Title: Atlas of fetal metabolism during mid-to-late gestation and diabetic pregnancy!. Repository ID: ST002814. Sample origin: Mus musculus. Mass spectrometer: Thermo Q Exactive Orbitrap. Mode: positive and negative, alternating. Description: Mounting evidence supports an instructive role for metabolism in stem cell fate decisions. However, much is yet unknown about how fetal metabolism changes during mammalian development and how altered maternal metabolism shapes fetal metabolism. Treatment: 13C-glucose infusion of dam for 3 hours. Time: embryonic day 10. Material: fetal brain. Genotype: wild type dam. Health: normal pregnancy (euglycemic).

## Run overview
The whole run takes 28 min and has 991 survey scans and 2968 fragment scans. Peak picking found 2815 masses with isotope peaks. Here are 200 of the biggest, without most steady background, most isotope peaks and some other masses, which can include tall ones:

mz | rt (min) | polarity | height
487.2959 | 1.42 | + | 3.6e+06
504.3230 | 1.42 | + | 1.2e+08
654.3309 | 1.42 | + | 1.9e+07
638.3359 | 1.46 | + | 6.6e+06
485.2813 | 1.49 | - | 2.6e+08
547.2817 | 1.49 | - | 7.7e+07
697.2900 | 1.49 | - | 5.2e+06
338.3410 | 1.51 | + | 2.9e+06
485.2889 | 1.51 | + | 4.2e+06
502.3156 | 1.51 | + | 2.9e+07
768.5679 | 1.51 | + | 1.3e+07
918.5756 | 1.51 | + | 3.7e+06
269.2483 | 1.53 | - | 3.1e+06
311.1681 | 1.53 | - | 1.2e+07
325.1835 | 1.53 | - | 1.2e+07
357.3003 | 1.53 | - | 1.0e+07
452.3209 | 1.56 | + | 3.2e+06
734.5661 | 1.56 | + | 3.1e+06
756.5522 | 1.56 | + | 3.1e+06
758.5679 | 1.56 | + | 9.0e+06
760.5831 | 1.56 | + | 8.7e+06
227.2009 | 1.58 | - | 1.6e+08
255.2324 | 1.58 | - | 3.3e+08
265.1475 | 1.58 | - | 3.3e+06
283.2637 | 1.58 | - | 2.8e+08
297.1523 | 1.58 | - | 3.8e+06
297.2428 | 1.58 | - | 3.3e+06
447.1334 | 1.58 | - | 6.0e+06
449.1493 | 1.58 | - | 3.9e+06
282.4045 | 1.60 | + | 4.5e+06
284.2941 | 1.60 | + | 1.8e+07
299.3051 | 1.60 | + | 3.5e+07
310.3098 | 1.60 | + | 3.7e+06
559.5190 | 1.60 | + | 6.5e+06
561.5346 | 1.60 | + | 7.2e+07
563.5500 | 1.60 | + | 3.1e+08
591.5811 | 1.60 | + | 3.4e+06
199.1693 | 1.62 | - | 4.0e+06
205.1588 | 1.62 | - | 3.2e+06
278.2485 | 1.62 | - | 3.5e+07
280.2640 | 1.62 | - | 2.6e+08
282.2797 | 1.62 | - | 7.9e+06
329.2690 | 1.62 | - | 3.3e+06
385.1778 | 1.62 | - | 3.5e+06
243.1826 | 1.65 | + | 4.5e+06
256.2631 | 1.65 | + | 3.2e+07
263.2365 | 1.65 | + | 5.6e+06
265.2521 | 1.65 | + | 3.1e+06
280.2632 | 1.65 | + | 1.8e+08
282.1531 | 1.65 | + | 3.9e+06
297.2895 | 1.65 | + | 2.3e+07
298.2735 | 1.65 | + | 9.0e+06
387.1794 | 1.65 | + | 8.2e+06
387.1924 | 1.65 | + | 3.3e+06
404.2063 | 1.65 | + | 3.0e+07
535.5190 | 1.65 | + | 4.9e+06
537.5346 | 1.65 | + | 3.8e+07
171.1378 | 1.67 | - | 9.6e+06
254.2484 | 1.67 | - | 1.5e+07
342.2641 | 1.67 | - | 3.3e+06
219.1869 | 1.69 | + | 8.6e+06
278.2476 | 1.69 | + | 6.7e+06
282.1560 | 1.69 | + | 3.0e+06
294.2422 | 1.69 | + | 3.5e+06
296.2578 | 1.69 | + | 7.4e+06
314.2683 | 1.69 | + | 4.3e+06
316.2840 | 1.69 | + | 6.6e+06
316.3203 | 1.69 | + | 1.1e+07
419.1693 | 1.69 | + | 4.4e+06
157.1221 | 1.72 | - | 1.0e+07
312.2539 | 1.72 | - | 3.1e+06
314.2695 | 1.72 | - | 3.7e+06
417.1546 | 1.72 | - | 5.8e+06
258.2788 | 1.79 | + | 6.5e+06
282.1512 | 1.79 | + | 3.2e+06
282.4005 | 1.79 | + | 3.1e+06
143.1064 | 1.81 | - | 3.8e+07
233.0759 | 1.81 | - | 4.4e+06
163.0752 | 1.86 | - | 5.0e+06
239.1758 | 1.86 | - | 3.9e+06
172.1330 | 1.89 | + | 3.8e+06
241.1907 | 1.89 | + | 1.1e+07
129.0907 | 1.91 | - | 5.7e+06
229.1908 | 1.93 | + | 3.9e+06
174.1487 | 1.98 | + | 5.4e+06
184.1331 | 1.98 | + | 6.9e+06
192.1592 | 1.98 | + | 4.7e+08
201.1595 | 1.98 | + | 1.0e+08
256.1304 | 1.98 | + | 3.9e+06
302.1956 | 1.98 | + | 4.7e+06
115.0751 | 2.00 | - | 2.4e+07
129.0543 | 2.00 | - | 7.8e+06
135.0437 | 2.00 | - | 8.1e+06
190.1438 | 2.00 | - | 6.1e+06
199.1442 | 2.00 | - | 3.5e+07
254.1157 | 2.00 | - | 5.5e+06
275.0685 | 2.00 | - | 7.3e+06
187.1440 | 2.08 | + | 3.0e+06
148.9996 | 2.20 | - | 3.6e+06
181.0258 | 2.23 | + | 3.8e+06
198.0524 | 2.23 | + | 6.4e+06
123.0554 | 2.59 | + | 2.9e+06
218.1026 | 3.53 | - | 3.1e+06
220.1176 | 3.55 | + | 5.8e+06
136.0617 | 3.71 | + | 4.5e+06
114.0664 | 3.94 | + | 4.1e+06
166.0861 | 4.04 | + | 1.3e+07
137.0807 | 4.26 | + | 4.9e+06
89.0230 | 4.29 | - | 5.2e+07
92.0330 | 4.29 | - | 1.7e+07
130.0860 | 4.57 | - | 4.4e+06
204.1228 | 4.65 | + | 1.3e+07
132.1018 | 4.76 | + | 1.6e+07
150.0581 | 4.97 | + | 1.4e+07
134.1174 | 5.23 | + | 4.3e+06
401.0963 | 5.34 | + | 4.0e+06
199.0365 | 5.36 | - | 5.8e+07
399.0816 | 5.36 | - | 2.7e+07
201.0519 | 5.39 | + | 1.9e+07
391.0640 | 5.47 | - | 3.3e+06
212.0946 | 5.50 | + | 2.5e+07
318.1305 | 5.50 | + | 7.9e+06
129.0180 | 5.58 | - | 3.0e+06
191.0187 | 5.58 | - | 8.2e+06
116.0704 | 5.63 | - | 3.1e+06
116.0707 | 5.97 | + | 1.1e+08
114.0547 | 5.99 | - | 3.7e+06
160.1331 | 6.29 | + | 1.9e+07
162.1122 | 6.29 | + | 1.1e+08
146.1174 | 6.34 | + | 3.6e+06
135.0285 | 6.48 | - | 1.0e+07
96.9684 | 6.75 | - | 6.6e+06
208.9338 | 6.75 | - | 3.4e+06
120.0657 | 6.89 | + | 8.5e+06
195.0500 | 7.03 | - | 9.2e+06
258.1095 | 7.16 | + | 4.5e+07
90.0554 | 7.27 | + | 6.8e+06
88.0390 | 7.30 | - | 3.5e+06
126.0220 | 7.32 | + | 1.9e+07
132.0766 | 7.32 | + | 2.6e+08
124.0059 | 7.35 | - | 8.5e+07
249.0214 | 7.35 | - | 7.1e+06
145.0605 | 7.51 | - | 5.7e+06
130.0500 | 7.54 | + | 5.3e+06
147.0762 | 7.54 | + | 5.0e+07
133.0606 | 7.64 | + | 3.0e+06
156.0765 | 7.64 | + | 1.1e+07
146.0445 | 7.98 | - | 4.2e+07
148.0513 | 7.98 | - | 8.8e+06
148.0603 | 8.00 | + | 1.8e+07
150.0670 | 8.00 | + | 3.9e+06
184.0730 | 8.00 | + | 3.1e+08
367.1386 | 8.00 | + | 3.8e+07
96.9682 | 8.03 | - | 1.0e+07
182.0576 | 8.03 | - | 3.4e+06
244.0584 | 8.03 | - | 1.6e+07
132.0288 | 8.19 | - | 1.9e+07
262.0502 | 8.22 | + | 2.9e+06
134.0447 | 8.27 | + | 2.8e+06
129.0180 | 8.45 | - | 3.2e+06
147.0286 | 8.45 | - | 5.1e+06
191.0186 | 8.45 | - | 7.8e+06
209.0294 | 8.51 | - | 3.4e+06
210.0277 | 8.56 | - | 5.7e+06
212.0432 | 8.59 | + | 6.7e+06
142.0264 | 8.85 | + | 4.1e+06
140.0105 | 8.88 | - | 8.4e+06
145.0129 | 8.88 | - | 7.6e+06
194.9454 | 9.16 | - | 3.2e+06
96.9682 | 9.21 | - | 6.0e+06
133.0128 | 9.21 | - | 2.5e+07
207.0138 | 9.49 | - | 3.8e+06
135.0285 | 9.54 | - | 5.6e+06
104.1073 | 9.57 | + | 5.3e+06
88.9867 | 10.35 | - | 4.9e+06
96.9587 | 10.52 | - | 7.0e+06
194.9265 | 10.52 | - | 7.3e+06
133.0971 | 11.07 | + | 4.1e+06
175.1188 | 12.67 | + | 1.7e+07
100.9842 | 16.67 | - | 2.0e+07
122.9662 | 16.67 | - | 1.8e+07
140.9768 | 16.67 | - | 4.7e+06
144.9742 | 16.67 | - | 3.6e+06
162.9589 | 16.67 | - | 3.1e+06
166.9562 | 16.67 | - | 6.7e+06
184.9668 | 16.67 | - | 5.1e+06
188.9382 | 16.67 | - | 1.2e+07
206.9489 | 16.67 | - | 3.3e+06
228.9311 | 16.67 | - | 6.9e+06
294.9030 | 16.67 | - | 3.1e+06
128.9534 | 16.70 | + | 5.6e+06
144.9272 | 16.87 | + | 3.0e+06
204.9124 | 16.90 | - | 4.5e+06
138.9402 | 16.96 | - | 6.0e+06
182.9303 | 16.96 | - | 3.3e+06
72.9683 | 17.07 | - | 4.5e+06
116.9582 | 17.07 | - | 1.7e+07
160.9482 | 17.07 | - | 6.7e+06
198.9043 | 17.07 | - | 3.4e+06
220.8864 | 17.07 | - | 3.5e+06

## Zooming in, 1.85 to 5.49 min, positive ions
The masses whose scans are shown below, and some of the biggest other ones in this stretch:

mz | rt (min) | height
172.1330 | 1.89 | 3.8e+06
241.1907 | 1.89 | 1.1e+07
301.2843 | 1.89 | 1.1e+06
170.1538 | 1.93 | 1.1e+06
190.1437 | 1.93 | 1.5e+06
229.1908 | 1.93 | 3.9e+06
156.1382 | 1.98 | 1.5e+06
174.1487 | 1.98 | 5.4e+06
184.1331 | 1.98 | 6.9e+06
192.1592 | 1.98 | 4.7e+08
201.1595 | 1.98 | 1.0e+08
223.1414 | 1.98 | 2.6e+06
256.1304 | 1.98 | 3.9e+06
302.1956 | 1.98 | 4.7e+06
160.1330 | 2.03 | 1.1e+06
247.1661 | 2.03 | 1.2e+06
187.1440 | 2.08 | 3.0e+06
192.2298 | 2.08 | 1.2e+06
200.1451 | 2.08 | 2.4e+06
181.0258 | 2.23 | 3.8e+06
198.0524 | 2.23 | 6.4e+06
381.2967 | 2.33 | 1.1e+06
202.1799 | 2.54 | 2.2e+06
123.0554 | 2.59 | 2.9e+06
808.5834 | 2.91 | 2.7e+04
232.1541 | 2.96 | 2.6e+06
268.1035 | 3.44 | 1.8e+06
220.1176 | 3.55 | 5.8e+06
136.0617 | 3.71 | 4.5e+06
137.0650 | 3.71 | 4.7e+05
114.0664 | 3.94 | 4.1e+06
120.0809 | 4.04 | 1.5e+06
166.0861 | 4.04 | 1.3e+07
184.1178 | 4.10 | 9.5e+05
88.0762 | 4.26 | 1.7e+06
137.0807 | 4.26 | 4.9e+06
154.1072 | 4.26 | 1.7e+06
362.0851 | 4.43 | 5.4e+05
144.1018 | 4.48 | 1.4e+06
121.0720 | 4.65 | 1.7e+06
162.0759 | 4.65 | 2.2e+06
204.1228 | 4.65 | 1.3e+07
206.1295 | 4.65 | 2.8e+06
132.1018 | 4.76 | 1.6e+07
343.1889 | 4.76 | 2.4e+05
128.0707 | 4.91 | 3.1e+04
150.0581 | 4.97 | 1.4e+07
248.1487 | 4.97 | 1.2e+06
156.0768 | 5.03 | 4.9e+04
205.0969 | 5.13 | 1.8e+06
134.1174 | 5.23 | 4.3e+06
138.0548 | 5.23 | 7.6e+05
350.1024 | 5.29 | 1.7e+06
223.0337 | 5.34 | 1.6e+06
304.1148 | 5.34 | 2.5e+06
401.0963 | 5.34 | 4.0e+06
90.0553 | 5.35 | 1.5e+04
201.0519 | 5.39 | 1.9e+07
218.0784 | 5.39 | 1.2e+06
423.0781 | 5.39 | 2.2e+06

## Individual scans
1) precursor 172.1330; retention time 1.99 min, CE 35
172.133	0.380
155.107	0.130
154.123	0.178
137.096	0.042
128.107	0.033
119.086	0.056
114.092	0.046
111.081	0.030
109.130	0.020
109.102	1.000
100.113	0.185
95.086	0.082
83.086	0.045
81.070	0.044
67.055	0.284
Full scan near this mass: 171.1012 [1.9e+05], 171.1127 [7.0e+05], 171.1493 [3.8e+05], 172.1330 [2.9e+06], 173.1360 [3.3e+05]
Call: Level 3: related to FA 9:2, with +H3N (+17.0265 Da). Ion formula C9H18NO2+. The formula is firmer than the structure.
Peaks: 67.055 C5H7+; 81.070 C6H9+ (C3H9NO2 lost); 83.086 C6H11+ (C3H7NO2 lost); 95.086 C7H11+ (C2H7NO2 lost); 100.113 C6H14N+ (C3H4O2 lost); 109.102 C8H13+ (CH5NO2 lost); 111.081 C7H11O+ (C2H7NO lost); 114.092 C6H12NO+ (C3H6O lost); 119.086 C9H11+ (2 H2O + NH3 lost); 128.107 C7H14NO+ (C2H4O lost); 137.096 C9H13O+ (H2O + NH3 lost); 154.123 C9H16NO+ (H2O lost); 155.107 C9H15O2+ (NH3 lost); 172.133 precursor

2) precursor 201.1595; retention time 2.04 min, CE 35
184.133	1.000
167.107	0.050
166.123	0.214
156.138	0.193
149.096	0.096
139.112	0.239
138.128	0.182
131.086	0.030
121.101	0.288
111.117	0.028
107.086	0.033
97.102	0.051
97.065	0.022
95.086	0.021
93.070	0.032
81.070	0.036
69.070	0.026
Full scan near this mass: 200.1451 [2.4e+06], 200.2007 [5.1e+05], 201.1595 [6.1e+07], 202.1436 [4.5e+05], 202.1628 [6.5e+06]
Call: Tentatively decanediamide, NC(=O)CCCCCCCCC(N)=O (C10H20N2O2, [M+H]+).
Peaks: 97.102 C7H13+; 121.101 C9H13+; 138.128 C9H16N+ (CH5NO2 lost); 139.112 C9H15O+ (CH6N2O lost); 156.138 C9H18NO+ (CH3NO lost); 166.123 C10H16NO+ (H2O + NH3 lost); 184.133 C10H18NO2+ (NH3 lost)
Chance of each structure for C10H20N2O2 [M+H]+: decanediamide, NC(=O)CCCCCCCCC(N)=O, p=0.63; 2-methylnonanediamide, CC(CCCCCCC(N)=O)C(N)=O, p=0.03; something else, p=0.34

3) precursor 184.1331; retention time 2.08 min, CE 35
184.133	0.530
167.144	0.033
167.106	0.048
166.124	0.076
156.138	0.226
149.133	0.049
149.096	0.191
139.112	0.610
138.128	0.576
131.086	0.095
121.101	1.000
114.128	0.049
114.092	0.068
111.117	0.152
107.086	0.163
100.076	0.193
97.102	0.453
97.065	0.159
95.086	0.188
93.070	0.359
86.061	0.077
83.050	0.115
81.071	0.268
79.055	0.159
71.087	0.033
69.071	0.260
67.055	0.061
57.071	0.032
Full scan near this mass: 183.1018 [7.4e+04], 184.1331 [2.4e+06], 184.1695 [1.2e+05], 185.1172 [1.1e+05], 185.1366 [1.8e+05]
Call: Appears at about the same time as scan 2, and the two masses fit one molecule, C10H20N2O2, as [M+H]+ there and [M+H-NH3]+ here. The ion is then C10H18NO2+.
Peaks: 67.055 C5H7+; 69.071 C5H9+; 79.055 C6H7+; 81.071 C6H9+; 83.050 C5H7O+; 86.061 C4H8NO+ (C6H10O lost); 93.070 C7H9+ (C3H9NO2 lost); 95.086 C7H11+ (C3H7NO2 lost); 97.065 C6H9O+ (C4H9NO lost); 97.102 C7H13+ (C3H5NO2 lost); 100.076 C5H10NO+ (C5H8O lost); 107.086 C8H11+ (C2H7NO2 lost); 111.117 C8H15+ (C2H3NO2 lost); 114.092 C6H12NO+ (C4H6O lost); 114.128 C7H16N+ (C3H2O2 lost); 121.101 C9H13+ (CH5NO2 lost); 131.086 C10H11+ (2 H2O + NH3 lost); 138.128 C9H16N+ (CH2O2 lost); 139.112 C9H15O+ (CH3NO lost); 149.096 C10H13O+ (H2O + NH3 lost); 156.138 C9H18NO+ (CO lost); 166.124 C10H16NO+ (H2O lost); 167.106 C10H15O2+ (NH3 lost); 184.133 precursor

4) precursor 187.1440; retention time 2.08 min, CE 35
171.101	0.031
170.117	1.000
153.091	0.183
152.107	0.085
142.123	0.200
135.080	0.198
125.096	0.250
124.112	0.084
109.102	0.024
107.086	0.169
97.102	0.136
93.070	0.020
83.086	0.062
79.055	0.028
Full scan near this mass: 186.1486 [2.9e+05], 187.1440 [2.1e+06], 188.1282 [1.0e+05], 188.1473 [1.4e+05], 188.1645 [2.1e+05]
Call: The ion is C9H19N2O2+.
Peaks: 83.086 C6H11+; 97.102 C7H13+ (C2H6N2O2 lost); 107.086 C8H11+; 124.112 C8H14N+ (CH5NO2 lost); 125.096 C8H13O+ (CH6N2O lost); 142.123 C8H16NO+ (CH3NO lost); 152.107 C9H14NO+ (H2O + NH3 lost); 170.117 C9H16NO2+ (NH3 lost)
Chance of each structure for C9H18N2O2 [M+H]+: nonanediamide, NC(=O)CCCCCCCC(N)=O, p=0.37; something else, p=0.63

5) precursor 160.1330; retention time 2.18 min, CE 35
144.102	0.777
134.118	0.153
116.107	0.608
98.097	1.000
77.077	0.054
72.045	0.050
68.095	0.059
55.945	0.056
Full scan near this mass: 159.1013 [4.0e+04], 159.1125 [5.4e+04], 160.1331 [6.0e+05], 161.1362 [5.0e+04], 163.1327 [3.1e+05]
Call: The ion is C8H18NO2+.
Peaks: 72.045 C3H6NO+ (C5H12O lost); 98.097 C6H12N+ (C2H6O2 lost); 116.107 C6H14NO+ (C2H4O lost); 134.118 C6H16NO2+ (C2H2 lost); 144.102 C7H14NO2+ (CH4 lost)

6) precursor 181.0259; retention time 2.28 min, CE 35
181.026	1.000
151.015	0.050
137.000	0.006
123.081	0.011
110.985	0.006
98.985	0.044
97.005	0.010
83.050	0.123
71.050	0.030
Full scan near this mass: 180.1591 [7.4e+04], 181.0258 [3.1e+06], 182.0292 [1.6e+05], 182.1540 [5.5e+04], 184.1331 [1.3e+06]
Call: The ion is C5H10O5P+.
Peaks: 71.050 C4H7O+; 83.050 C5H7O+ (H3PO4 lost); 97.005 CH6O3P+ (C4H4O2 lost); 98.985 H4O4P+ (C5H6O lost); 110.985 CH4O4P+ (C4H6O lost); 137.000 C3H6O4P+ (C2H4O lost); 151.015 C4H8O4P+ (CH2O lost); 181.026 precursor
Chance of each structure for C5H9O5P [M+H]+: O=P12OCC(CO)(CO1)CO2, p=0.31; O=P1(O)OCC2(COC2)CO1 (in silico), p=0.06; something else, p=0.63

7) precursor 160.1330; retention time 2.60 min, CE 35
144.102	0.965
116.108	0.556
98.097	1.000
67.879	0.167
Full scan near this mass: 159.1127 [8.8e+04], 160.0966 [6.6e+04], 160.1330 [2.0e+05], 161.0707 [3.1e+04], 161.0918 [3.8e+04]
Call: The ion is C8H18NO2+.
Peaks: 98.097 C6H12N+ (C2H6O2 lost); 116.108 C6H14NO+ (C2H4O lost); 144.102 C7H14NO2+ (CH4 lost)

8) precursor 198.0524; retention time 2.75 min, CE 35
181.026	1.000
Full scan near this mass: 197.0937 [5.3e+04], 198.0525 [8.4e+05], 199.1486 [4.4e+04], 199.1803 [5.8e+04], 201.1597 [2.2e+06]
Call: The ion is C5H13NO5P+.
Peaks: 181.026 C5H10O5P+ (NH3 lost)
Chance of each structure for C5H9O5P [M+NH4]+: O=P12OCC(CO)(CO1)CO2, p=0.27; something else, p=0.73

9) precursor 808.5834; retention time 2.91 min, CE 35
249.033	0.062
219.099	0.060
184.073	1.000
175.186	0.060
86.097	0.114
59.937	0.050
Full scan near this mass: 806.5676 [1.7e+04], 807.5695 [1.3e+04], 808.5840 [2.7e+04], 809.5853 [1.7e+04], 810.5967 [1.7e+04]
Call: Best ion formula, uncertain: C46H83NO8P+.
Peaks: 86.097 C5H12N+; 184.073 C5H15NO4P+

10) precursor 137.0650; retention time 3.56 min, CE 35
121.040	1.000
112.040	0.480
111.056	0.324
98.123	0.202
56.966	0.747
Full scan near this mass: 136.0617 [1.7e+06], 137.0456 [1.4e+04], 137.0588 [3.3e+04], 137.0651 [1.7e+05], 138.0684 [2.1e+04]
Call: Best ion formula, uncertain: C5H6N5+. The selected precursor is its M+1 isotope peak.

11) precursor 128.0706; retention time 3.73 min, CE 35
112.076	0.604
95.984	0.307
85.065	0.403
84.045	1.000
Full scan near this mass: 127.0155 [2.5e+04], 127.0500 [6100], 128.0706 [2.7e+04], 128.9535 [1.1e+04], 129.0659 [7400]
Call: The ion is C6H10NO2+. Possibly formed in the source.
Peaks: 84.045 C4H6NO+ (C2H4O lost); 85.065 C5H9O+ (HNCO lost)

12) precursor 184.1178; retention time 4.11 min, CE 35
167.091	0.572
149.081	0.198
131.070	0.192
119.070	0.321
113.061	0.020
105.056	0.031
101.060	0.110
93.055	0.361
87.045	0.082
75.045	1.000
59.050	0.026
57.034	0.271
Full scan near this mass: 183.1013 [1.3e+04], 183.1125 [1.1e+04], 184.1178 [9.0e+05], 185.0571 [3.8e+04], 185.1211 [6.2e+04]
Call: Ion C6H18NO5+, likely [M+NH4]+ of C6H14O5; structure open.
Peaks: 57.034 C3H5O+; 75.045 C3H7O2+; 87.045 C4H7O2+; 93.055 C3H9O3+ (C3H9NO2 lost); 101.060 C5H9O2+; 119.070 C5H11O3+; 131.070 C6H11O3+ (2 H2O + NH3 lost); 149.081 C6H13O4+ (H2O + NH3 lost); 167.091 C6H15O5+ (NH3 lost)
Chance of each structure for C6H14O5 [M+NH4]+: Diglycerol, OCC(O)COCC(O)CO, p=0.48; something else, p=0.52

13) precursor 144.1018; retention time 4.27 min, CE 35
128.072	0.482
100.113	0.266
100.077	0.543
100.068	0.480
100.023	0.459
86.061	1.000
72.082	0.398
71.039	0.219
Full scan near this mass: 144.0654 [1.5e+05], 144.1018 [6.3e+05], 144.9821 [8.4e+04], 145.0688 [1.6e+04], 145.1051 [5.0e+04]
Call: Best ion formula, uncertain: C7H14NO2+. This scan alone may not settle the call.
Peaks: 86.061 C4H8NO+ (C3H6O lost); 100.077 C5H10NO+ (C2H4O lost); 128.072 C6H10NO2+ (CH4 lost)

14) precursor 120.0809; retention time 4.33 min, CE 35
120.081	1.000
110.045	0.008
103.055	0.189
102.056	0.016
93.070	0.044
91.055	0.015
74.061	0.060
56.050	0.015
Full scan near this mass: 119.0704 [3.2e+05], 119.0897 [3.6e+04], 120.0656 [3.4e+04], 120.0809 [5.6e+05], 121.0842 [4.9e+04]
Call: The ion is C8H10N+. Possibly formed in the source.
Peaks: 56.050 C3H6N+ (C5H4 lost); 91.055 C7H7+ (CH3N lost); 93.070 C7H9+ (HCN lost); 103.055 C8H7+ (NH3 lost); 120.081 precursor

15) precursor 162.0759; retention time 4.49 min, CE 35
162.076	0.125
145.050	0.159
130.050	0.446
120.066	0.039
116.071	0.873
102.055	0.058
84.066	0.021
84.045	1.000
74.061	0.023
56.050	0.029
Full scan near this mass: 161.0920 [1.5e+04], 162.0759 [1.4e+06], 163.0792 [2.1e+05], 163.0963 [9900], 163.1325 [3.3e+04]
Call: [M+H]+, C6H11NO4, COC(=O)CCC(N)C(=O)O, Glutamic acid gamma methyl ester [level 2].
Peaks: 56.050 C3H6N+; 84.045 C4H6NO+ (C2H6O3 lost); 102.055 C4H8NO2+ from *CCC(N)C(=O)O; 116.071 C5H10NO2+ (CH2O2 lost); 130.050 C5H8NO3+ (CH4O lost); 145.050 C6H9O4+ (NH3 lost); 162.076 precursor

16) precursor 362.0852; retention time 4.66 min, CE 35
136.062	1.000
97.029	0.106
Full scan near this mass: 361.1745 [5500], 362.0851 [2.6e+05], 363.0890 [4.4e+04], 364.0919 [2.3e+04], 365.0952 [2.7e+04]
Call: Tentatively COP(=O)(O)OCC1OC(n2cnc3c(N)ncnc32)C(O)C1O (C11H16N5O7P, [M+H]+).
Peaks: 97.029 C5H5O2+; 136.062 C5H6N5+
Chance of each structure for C11H16N5O7P [M+H]+: COP(=O)(O)OCC1OC(n2cnc3c(N)ncnc32)C(O)C1O, p=0.69; something else, p=0.31

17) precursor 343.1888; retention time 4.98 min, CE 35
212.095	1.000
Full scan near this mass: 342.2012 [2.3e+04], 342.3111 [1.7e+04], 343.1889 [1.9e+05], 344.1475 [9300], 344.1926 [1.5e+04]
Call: Tentative formulas, best first: C13H31N2O6S+, score 0.84. Top candidate: [M+H]+ of C13H30N2O6S.

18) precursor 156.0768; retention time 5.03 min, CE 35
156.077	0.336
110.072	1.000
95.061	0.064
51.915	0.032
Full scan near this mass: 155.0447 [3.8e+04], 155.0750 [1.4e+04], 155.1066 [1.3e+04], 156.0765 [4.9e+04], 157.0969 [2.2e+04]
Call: Ion C6H10N3O2+, likely [M+H]+ of C6H9N3O2; structure open.
Peaks: 95.061 C5H7N2+ (CH3NO2 lost); 110.072 C5H8N3+ (CH2O2 lost); 156.077 precursor
Chance of each structure for C6H9N3O2 [M+H]+: histidine, NC(Cc1c[nH]cn1)C(=O)O, p=0.38; 3-(1-Pyrazolyl)-alanine, NC(Cn1cccn1)C(=O)O, p=0.06; Cc1ncc(N)n1CC(=O)O (in silico), p=0.05; something else, p=0.51

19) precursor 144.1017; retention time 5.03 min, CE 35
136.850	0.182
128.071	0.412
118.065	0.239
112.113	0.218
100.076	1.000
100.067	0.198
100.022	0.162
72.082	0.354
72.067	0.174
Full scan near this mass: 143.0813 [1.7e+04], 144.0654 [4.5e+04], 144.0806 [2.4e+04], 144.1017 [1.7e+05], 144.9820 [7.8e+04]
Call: The ion is C7H14NO2+.
Peaks: 72.082 C4H10N+ (C3H4O2 lost); 100.076 C5H10NO+ (C2H4O lost); 128.071 C6H10NO2+ (CH4 lost)

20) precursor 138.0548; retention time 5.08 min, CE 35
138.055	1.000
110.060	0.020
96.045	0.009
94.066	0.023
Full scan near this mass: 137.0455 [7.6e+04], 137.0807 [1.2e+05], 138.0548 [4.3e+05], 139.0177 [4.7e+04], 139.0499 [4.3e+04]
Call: The ion is C7H8NO2+.
Peaks: 94.066 C6H8N+ (CO2 lost); 96.045 C5H6NO+ (C2H2O lost); 110.060 C6H8NO+ (CO lost); 138.055 precursor

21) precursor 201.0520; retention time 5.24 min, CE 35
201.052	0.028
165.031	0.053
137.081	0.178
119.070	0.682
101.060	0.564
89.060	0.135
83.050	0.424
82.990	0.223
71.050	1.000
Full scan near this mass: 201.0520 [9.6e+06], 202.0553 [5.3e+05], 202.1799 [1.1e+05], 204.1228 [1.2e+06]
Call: [M+H]+ of C5H13O6P, probably OCC(CO)(CO)COP(O)O.
Peaks: 71.050 C4H7O+; 82.990 H4O3P+; 83.050 C5H7O+; 89.060 C4H9O2+; 101.060 C5H9O2+; 119.070 C5H11O3+ from *CC(CO)(CO)CO; 165.031 C5H10O4P+ (2 H2O lost); 201.052 precursor
Chance of each structure for C5H13O6P [M+H]+: OCC(CO)(CO)COP(O)O, p=0.72; something else, p=0.28

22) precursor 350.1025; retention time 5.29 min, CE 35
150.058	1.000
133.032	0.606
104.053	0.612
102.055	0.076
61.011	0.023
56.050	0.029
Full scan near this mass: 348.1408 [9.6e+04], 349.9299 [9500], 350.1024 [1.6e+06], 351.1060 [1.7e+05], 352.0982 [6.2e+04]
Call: Tentative formulas, best first: C12H20N3O7S+, score 0.08. Small ions: 102.055 C4H8NO2+.

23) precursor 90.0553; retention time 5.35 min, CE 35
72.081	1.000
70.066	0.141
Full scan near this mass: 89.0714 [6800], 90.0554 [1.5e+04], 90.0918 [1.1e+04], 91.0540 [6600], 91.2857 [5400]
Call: The ion is C3H8NO2+. Much of the strong signal is not assigned to this ion.

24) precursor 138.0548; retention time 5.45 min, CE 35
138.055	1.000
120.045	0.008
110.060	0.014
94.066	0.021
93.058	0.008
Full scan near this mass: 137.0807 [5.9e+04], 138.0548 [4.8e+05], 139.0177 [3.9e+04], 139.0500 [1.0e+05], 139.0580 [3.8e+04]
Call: The ion is C7H8NO2+.
Peaks: 93.058 C6H7N+•; 94.066 C6H8N+ (CO2 lost); 110.060 C6H8NO+ (CO lost); 120.045 C7H6NO+ (H2O lost); 138.055 precursor

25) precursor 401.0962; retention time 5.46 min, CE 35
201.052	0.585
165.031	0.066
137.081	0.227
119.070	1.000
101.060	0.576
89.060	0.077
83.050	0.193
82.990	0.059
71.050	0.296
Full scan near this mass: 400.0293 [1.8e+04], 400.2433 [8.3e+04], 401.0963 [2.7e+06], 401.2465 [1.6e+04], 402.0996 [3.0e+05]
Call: This mass peaks at the same time as that of scan 21, and together they fit one molecule, C5H13O6P, as [M+H]+ there and [2M+H]+ here. The ion is then C10H27O12P2+.
Peaks: 71.050 C4H7O+; 82.990 H4O3P+; 83.050 C5H7O+; 89.060 C4H9O2+; 101.060 C5H9O2+; 119.070 C5H11O3+; 137.081 C5H13O4+; 165.031 C5H10O4P+; 201.052 C5H14O6P+

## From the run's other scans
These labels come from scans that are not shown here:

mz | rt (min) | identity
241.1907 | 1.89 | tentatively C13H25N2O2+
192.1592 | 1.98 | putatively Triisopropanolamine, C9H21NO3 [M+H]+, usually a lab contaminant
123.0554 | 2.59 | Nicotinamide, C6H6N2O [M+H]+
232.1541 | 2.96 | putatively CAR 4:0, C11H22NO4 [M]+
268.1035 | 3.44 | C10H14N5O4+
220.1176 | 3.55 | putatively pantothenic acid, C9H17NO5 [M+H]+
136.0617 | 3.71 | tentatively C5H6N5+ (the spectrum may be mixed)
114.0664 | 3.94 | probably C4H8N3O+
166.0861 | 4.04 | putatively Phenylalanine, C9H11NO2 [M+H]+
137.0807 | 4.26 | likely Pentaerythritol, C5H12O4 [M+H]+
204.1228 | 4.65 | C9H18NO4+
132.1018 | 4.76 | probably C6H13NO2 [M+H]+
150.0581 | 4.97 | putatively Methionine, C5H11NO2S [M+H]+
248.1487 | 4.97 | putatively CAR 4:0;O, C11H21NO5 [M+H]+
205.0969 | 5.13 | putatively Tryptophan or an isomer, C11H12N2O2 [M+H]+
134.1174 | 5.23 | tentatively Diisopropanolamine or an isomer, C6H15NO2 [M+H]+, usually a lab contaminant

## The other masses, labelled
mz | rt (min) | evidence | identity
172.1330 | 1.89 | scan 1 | C9H18NO2+
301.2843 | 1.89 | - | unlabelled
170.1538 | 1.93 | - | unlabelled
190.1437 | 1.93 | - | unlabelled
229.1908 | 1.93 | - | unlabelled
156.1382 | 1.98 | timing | probably [M+H-2H2O]+ of the molecule that gives 192.1592 (putatively Triisopropanolamine), usually a lab contaminant
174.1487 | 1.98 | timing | probably [M+H-H2O]+ of the molecule that gives 192.1592 (putatively Triisopropanolamine), usually a lab contaminant
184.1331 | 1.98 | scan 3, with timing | probably [M+H-NH3]+ of the molecule that gives 201.1595 (tentatively decanediamide)
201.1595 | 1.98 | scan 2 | tentatively decanediamide, C10H20N2O2 [M+H]+
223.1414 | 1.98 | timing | probably [M+Na]+ of the molecule that gives 201.1595 (tentatively decanediamide)
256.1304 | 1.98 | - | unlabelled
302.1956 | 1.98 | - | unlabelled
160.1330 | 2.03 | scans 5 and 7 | C8H18NO2+
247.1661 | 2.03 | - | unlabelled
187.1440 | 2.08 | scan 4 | C9H19N2O2+
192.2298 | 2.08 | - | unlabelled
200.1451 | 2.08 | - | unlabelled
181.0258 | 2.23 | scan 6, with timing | C5H10O5P+, probably an in-source fragment of the molecule that gives 198.0524 (C5H13NO5P+)
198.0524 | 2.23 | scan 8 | C5H13NO5P+
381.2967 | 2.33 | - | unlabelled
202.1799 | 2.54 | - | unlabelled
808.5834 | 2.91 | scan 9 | tentatively C46H83NO8P+
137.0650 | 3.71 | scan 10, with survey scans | probably an isotope peak of 136.0617
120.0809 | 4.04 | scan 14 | C8H10N+
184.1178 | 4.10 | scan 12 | probably C6H14O5 [M+NH4]+
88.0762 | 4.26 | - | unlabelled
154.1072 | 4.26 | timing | probably [M+NH4]+ of the molecule that gives 137.0807 (likely Pentaerythritol)
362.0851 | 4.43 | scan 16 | tentatively COP(=O)(O)OCC1OC(n2cnc3c(N)ncnc32)C(O)C1O, C11H16N5O7P [M+H]+
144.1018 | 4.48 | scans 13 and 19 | tentatively C7H14NO2+
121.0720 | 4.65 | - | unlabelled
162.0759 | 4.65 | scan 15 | putatively Glutamic acid gamma methyl ester, C6H11NO4 [M+H]+
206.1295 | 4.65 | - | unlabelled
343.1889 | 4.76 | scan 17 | unlabelled
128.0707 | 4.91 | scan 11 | C6H10NO2+
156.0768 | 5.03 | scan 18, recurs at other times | probably C6H9N3O2 [M+H]+ (perhaps background, or a peak's tail)
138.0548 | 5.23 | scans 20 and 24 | C7H8NO2+
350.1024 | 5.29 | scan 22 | unlabelled
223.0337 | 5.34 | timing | probably [M+Na]+ of the molecule that gives 201.0519 (likely OCC(CO)(CO)COP(O)O), usually a lab contaminant
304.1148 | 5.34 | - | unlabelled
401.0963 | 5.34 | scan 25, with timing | probably [2M+H]+ of the molecule that gives 201.0519 (likely OCC(CO)(CO)COP(O)O), usually a lab contaminant
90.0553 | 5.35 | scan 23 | probably C3H8NO2+ (the spectrum may be mixed)
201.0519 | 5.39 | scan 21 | likely OCC(CO)(CO)COP(O)O, C5H13O6P [M+H]+, usually a lab contaminant
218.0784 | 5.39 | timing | probably [M+NH4]+ of the molecule that gives 201.0519 (likely OCC(CO)(CO)COP(O)O), usually a lab contaminant
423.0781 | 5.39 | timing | probably [2M+Na]+ of the molecule that gives 201.0519 (likely OCC(CO)(CO)COP(O)O), usually a lab contaminant

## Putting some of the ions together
- At 1.98 min, 3 masses probably come from one molecule, putatively Triisopropanolamine (C9H21NO3), usually a lab contaminant: 192.1592 [M+H]+, 174.1487 [M+H-H2O]+ and 156.1382 [M+H-2H2O]+.
- At 1.98 min, 3 masses probably come from one molecule, tentatively decanediamide (C10H20N2O2): 201.1595 [M+H]+, 223.1414 [M+Na]+ and 184.1331 [M+H-NH3]+.
- At 4.26 min, 2 masses probably come from one molecule, likely Pentaerythritol (C5H12O4): 137.0807 [M+H]+ and 154.1072 [M+NH4]+.
- At 5.39 min, 5 masses probably come from one molecule, likely OCC(CO)(CO)COP(O)O (C5H13O6P), usually a lab contaminant: 201.0519 [M+H]+, 223.0337 [M+Na]+, 218.0784 [M+NH4]+, 401.0963 [2M+H]+ and 423.0781 [2M+Na]+.